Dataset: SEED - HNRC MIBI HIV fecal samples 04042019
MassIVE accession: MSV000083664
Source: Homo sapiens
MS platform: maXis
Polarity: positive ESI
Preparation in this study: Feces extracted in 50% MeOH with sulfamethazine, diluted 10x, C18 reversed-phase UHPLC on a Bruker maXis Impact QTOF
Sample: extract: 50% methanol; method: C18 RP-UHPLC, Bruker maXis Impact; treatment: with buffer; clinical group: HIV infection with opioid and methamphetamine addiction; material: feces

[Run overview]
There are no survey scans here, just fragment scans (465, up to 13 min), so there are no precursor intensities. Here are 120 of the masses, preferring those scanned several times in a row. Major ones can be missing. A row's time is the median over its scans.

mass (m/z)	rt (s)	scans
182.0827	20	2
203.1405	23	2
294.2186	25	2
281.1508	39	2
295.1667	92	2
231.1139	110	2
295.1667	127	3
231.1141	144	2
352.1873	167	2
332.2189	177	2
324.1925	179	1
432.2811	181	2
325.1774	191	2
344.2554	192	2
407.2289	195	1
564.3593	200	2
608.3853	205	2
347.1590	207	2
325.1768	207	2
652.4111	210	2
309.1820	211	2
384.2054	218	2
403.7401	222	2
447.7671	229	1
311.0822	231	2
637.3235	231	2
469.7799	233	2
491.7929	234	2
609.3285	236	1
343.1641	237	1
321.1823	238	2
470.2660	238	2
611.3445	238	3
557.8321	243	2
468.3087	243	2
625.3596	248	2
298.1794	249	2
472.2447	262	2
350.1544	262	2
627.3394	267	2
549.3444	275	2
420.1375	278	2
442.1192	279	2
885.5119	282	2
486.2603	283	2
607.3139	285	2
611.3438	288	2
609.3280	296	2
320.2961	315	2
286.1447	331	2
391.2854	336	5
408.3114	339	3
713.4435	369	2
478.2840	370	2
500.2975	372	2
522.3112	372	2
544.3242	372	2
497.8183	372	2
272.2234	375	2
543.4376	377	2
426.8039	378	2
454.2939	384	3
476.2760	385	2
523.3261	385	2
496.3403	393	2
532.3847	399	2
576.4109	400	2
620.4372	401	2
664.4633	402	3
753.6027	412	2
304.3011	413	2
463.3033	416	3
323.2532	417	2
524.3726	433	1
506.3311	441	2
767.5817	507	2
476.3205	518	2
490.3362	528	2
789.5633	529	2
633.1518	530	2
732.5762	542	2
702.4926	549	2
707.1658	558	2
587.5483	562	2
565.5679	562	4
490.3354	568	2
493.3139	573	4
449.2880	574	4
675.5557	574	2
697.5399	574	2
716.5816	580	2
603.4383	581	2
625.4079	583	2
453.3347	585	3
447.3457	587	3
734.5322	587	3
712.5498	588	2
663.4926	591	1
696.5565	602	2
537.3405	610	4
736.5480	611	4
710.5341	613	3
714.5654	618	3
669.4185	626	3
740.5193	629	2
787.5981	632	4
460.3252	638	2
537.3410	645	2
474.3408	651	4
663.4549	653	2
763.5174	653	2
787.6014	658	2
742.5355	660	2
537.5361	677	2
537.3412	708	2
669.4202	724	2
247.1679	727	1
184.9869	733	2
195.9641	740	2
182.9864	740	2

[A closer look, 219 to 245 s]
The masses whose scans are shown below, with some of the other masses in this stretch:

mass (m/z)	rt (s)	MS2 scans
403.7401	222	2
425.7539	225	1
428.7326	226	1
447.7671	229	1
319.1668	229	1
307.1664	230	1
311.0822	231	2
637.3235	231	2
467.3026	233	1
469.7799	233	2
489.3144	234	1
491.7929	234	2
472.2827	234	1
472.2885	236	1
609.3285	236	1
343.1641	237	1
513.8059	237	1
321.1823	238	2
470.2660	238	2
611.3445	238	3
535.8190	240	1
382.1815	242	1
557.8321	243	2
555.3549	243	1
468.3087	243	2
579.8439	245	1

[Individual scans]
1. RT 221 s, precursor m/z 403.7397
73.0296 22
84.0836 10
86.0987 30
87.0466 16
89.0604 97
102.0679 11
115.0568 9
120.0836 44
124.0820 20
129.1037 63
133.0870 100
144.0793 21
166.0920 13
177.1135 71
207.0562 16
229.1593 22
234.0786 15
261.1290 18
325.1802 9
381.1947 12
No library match. No confident formula. By mass alone: 89.0604 C4H9O2+, 73.0296 C3H5O2+.

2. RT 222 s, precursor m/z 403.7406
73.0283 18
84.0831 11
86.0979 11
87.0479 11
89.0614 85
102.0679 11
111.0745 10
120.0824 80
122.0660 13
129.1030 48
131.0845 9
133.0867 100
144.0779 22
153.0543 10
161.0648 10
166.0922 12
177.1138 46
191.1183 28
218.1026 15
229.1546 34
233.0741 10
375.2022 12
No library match. No confident formula. By mass alone: 120.0824 C8H10N+, 89.0614 C4H9O2+, 86.0979 C5H12N+, 73.0283 C3H5O2+.

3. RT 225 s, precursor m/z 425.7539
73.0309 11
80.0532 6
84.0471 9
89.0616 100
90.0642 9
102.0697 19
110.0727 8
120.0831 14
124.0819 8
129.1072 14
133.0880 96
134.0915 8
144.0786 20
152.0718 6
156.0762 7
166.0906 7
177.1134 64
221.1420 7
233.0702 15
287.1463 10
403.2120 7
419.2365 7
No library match. No confident formula. By mass alone: 89.0616 C4H9O2+.

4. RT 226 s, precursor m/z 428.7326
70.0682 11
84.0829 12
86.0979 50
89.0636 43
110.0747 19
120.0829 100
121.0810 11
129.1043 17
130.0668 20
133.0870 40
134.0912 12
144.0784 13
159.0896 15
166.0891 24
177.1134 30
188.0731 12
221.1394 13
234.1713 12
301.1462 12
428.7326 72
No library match. No confident formula. By mass alone: 130.0668 C9H8N+, 86.0979 C5H12N+, 84.0829 C5H10N+.

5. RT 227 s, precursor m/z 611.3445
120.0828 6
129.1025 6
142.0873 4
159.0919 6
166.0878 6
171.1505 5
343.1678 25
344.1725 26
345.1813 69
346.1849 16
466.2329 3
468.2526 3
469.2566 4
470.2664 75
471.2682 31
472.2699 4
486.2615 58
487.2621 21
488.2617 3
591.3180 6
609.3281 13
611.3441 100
Ion formula probably C33H47N4O7+. Estimated probability 0.64.
Peaks: 120.0828 C8H10N+ | 129.1025 C6H13N2O+ | 142.0873 C7H12NO2+ | 159.0919 C10H11N2+ | 166.0878 C9H12NO2+ | 171.1505 C9H19N2O+ | 343.1678 C19H23N2O4+ | 344.1725 C16H26NO7+ | 466.2329 C26H32N3O5+ | 469.2566 C30H33N2O3+ | 470.2664 C26H36N3O5+ | 486.2615 C26H36N3O6+ | 611.3441 C33H47N4O7+ (precursor)

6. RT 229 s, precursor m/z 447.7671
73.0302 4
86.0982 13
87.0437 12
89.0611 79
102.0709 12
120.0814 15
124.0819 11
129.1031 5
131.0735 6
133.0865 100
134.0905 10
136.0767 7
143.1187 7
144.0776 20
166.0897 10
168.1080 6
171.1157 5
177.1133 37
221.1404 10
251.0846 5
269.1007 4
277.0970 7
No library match. No confident formula. By mass alone: 89.0611 C4H9O2+, 87.0437 C4H7O2+, 86.0982 C5H12N+.

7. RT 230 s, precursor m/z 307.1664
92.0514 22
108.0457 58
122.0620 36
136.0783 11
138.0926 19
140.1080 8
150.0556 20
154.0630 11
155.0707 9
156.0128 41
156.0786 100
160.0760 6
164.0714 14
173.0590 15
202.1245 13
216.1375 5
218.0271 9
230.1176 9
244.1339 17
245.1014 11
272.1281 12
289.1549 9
C16H23N2O4+; most likely C16H22N2O4 as [M+H]+. No structure assigned. A better scan would help confirm this. Estimated probability 0.84.
Peaks: 92.0514 C6H6N+ | 108.0457 C6H6NO+ | 122.0620 C7H8NO+ | 136.0783 C8H10NO+ | 138.0926 C8H12NO+ | 140.1080 C8H14NO+ | 150.0556 C8H8NO2+ | 155.0707 C8H11O3+ | 160.0760 C10H10NO+ | 164.0714 C9H10NO2+ | 202.1245 C13H16NO+ | 230.1176 C14H16NO2+ loss of C2H7NO2 | 244.1339 C15H18NO2+ loss of CH5NO2 | 272.1281 C16H18NO3+ loss of H2O + NH3 | 289.1549 C16H21N2O3+ loss of H2O

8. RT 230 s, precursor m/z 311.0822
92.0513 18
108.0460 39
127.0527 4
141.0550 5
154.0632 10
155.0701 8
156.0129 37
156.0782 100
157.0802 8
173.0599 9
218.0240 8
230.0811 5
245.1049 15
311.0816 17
Likely Sulfadimethoxine, COc1cc(NS(=O)(=O)c2ccc(N)cc2)nc(OC)n1 (C12H14N4O4S, [M+H]+). Estimated probability 0.79. Likely class: Benzene and substituted derivatives.
Candidates for C12H14N4O4S [M+H]+, with the chance of each: Sulfadimethoxine, COc1cc(NS(=O)(=O)c2ccc(N)cc2)nc(OC)n1, p=0.79 | sulphamoprine, COc1cc(OC)nc(NS(=O)(=O)c2ccc(N)cc2)n1, p=0.09 | Sulfadoxine, COc1ncnc(NS(=O)(=O)c2ccc(N)cc2)c1OC, p=0.05 | not listed, p=0.07
Peaks: 92.0513 C6H6N+ (*c1ccc(N)cc1) | 108.0460 C6H6NO+ | 127.0527 C5H7N2O2+ | 141.0550 C7H9O3+ | 154.0632 C6H8N3O2+ (*Nc1cc(OC)nc(OC)n1) | 156.0129 C6H6NO2S+ (*S(=O)(=O)c1ccc(N)cc1) | 156.0782 C6H10N3O2+ (*Nc1cc(OC)nc(OC)n1) | 218.0240 C6H8N3O4S+ (*S(=O)(=O)Nc1cc(OC)nc(OC)n1) | 245.1049 C12H13N4O2+ loss of H2O2S | 311.0816 C12H15N4O4S+ (precursor)

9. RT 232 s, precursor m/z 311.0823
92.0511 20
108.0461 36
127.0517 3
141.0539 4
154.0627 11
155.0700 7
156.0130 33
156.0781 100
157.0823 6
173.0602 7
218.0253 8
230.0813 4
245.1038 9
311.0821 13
Likely Sulfadimethoxine, COc1cc(NS(=O)(=O)c2ccc(N)cc2)nc(OC)n1 (C12H14N4O4S, [M+H]+). Estimated probability 0.79. Likely class: Benzene and substituted derivatives.
Candidates for C12H14N4O4S [M+H]+, with the chance of each: Sulfadimethoxine, COc1cc(NS(=O)(=O)c2ccc(N)cc2)nc(OC)n1, p=0.79 | sulphamoprine, COc1cc(OC)nc(NS(=O)(=O)c2ccc(N)cc2)n1, p=0.09 | Sulfadoxine, COc1ncnc(NS(=O)(=O)c2ccc(N)cc2)c1OC, p=0.05 | not listed, p=0.07
Peaks: 92.0511 C6H6N+ (*c1ccc(N)cc1) | 108.0461 C6H6NO+ | 154.0627 C6H8N3O2+ (*Nc1cc(OC)nc(OC)n1) | 156.0130 C6H6NO2S+ (*S(=O)(=O)c1ccc(N)cc1) | 156.0781 C6H10N3O2+ (*Nc1cc(OC)nc(OC)n1) | 218.0253 C6H8N3O4S+ (*S(=O)(=O)Nc1cc(OC)nc(OC)n1) | 245.1038 C12H13N4O2+ loss of H2O2S | 311.0821 C12H15N4O4S+ (precursor)

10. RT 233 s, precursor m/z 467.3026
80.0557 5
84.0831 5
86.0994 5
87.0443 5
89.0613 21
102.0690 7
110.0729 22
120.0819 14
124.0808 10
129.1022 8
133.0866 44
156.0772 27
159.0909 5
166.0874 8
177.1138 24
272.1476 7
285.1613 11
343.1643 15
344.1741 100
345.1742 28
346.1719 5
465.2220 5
C27H39N4O3+; most likely C27H38N4O3 as [M+H]+. No structure assigned. Estimated probability 0.73. Likely class: Carboxylic acids and derivatives. A better scan would help confirm this.
Candidates for C27H38N4O3 [M+H]+, with the chance of each: CC(C)C(C(=O)NC(Cc1ccccc1)CC(O)C(N)Cc1ccccc1)N1CCCNC1=O, p=0.40 | not listed, p=0.60
Peaks: 87.0443 C4H7O2+ | 110.0729 C5H8N3+ | 120.0819 C8H10N+ | 129.1022 C6H13N2O+ | 156.0772 C6H10N3O2+ | 166.0874 C9H12NO2+ | 285.1613 C17H21N2O2+

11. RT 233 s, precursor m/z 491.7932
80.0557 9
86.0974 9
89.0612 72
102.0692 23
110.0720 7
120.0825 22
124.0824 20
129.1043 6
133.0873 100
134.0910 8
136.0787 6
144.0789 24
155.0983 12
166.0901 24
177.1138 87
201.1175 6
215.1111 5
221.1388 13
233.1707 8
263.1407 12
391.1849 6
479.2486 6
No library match. No confident formula. By mass alone: 129.1043 C6H13N2O+, 120.0825 C8H10N+, 89.0612 C4H9O2+, 86.0974 C5H12N+.

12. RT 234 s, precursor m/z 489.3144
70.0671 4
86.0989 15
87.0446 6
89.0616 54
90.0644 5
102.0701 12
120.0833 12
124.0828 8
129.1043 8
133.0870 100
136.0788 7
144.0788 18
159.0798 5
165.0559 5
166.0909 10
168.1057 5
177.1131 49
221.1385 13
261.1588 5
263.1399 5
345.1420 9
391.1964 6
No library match. No confident formula. By mass alone: 89.0616 C4H9O2+, 87.0446 C4H7O2+.

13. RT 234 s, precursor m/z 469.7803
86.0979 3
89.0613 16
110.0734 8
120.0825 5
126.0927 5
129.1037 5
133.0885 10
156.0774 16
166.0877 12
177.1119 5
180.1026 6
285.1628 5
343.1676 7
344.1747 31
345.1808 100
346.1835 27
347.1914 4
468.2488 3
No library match. No confident formula. By mass alone: 120.0825 C8H10N+, 89.0613 C4H9O2+.

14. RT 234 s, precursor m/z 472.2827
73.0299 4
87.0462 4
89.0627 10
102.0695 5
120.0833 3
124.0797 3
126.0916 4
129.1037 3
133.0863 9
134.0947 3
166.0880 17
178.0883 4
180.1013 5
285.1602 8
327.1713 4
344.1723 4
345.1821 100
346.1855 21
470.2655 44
Ion formula probably C21H38N5O7+. The call may need more than this one scan. Estimated probability 0.68.
Peaks: 87.0462 C4H7O2+ | 133.0863 C6H13O3+ | 166.0880 C9H12NO2+ | 285.1602 C12H21N4O4+

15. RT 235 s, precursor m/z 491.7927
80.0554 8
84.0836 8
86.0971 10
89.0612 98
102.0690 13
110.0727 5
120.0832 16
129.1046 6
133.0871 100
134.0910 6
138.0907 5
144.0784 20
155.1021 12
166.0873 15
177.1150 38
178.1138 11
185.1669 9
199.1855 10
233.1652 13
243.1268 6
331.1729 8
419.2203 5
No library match. No confident formula. By mass alone: 129.1046 C6H13N2O+, 89.0612 C4H9O2+, 86.0971 C5H12N+.

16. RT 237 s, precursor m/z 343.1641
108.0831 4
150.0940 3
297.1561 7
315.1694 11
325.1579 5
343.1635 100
C17H24N2NaO4+; most likely C17H24N2O4 as [M+Na]+. No structure assigned. Another ion of the same compound would help confirm this. Estimated probability 0.86.
Peaks: 108.0831 C7H10N+ | 150.0940 C9H12NO+ | 315.1694 C16H24N2NaO3+ loss of CO | 325.1579 C17H22N2NaO3+ loss of H2O | 343.1635 C17H24N2NaO4+ (precursor)

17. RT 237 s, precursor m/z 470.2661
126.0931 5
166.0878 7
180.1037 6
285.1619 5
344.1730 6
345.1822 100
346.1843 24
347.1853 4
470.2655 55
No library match. Tentative formulas, best first: C26H36N3O5+ 0.24.

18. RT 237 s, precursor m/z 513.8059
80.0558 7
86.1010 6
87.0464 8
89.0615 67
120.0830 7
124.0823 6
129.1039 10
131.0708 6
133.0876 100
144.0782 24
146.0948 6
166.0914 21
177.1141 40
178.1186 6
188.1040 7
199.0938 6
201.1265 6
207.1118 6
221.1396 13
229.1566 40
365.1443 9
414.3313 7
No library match. No confident formula. By mass alone: 89.0615 C4H9O2+.

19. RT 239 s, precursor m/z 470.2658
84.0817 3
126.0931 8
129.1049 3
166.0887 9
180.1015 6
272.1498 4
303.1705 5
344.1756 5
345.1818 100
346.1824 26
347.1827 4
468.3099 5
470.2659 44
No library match. Tentative formulas, best first: C26H36N3O5+ 0.22.

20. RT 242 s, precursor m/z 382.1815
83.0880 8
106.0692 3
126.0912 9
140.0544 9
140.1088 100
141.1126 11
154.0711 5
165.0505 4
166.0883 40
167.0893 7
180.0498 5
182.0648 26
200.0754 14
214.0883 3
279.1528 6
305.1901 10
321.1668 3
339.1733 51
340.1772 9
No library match. Tentative formulas, best first: C18H28N3O4S+ 0.16.

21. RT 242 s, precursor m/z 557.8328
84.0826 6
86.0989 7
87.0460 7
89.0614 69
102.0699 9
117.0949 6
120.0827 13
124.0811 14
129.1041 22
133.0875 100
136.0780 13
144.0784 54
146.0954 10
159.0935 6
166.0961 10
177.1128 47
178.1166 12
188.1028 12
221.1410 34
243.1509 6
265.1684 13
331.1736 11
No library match. No confident formula. By mass alone: 89.0614 C4H9O2+, 87.0460 C4H7O2+, 84.0826 C5H10N+.

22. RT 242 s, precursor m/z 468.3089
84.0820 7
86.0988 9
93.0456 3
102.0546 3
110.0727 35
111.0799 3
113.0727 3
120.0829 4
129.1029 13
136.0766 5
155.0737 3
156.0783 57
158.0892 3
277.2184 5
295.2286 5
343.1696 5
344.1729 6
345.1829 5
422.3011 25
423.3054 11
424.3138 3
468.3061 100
C24H42N3O6+; most likely C24H41N3O6 as [M+H]+. No structure assigned. Estimated probability 0.90.
Peaks: 84.0820 C5H10N+ | 93.0456 C5H5N2+ | 102.0546 C4H8NO2+ | 110.0727 C5H8N3+ | 113.0727 C5H9N2O+ | 120.0829 C8H10N+ | 129.1029 C6H13N2O+ | 136.0766 C8H10NO+ | 156.0783 C6H10N3O2+ | 277.2184 C18H29O2+ | 295.2286 C18H31O3+ | 422.3011 C23H40N3O4+ loss of CH2O2 | 468.3061 C24H42N3O6+ (precursor)

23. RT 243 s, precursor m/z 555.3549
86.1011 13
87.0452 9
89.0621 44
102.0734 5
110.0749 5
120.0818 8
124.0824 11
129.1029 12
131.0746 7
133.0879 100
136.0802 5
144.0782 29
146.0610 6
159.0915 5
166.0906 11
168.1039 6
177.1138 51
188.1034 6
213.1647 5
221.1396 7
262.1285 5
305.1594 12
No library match. No confident formula. By mass alone: 120.0818 C8H10N+, 87.0452 C4H7O2+.

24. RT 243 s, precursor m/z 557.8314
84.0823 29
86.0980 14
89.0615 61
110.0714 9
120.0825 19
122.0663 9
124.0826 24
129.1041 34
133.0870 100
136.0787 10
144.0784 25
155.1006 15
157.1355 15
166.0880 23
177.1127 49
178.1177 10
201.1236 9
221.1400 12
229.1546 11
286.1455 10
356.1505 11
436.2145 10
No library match. No confident formula. By mass alone: 120.0825 C8H10N+, 89.0615 C4H9O2+, 86.0980 C5H12N+, 84.0823 C5H10N+.

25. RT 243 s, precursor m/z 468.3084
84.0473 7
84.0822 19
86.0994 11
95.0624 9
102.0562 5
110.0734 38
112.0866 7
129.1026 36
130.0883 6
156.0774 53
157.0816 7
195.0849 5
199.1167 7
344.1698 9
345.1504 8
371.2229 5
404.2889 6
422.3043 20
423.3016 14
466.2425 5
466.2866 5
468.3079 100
C24H42N3O6+; most likely C24H41N3O6 as [M+H]+. No structure assigned. A better scan would help confirm this. Estimated probability 0.89.
Peaks: 84.0822 C5H10N+ | 95.0624 C5H7N2+ | 102.0562 C4H8NO2+ | 112.0866 C5H10N3+ | 129.1026 C6H13N2O+ | 130.0883 C6H12NO2+ | 156.0774 C6H10N3O2+ | 422.3043 C23H40N3O4+ loss of CH2O2 | 468.3079 C24H42N3O6+ (precursor)

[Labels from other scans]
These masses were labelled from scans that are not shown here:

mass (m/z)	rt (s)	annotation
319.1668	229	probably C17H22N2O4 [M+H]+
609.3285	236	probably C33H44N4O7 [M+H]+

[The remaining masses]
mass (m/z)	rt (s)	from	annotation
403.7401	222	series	likely a PEG-type polymer or detergent, in a series with steps of C2H4O
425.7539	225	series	likely a PEG-type polymer or detergent, in a series with steps of C2H4O
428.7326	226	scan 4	unknown
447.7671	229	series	likely a PEG-type polymer or detergent, in a series with steps of C2H4O
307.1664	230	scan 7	probably C16H22N2O4 [M+H]+
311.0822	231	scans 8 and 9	likely Sulfadimethoxine, C12H14N4O4S [M+H]+, often an added standard
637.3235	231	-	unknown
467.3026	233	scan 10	probably C27H38N4O3 [M+H]+
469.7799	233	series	likely a PEG-type polymer or detergent, in a series with steps of C2H4O
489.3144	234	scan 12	unknown
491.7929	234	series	likely a PEG-type polymer or detergent, in a series with steps of C2H4O
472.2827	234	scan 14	tentatively C21H38N5O7+
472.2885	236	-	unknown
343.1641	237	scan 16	probably C17H24N2O4 [M+Na]+
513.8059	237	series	likely a PEG-type polymer or detergent, in a series with steps of C2H4O
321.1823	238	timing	probably [M+H]+ of the molecule that gives 343.1641 (C17H24N2O4)
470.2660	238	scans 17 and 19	unknown
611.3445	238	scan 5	tentatively C33H47N4O7+
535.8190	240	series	likely a PEG-type polymer or detergent, in a series with steps of C2H4O
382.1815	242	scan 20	unknown
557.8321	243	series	likely a PEG-type polymer or detergent, in a series with steps of C2H4O
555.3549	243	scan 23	unknown
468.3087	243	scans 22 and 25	probably C24H41N3O6 [M+H]+
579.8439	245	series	likely a PEG-type polymer or detergent, in a series with steps of C2H4O

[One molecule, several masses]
- At 237 s, 2 masses probably come from one molecule, C17H24N2O4: 343.1641 [M+Na]+ and 321.1823 [M+H]+.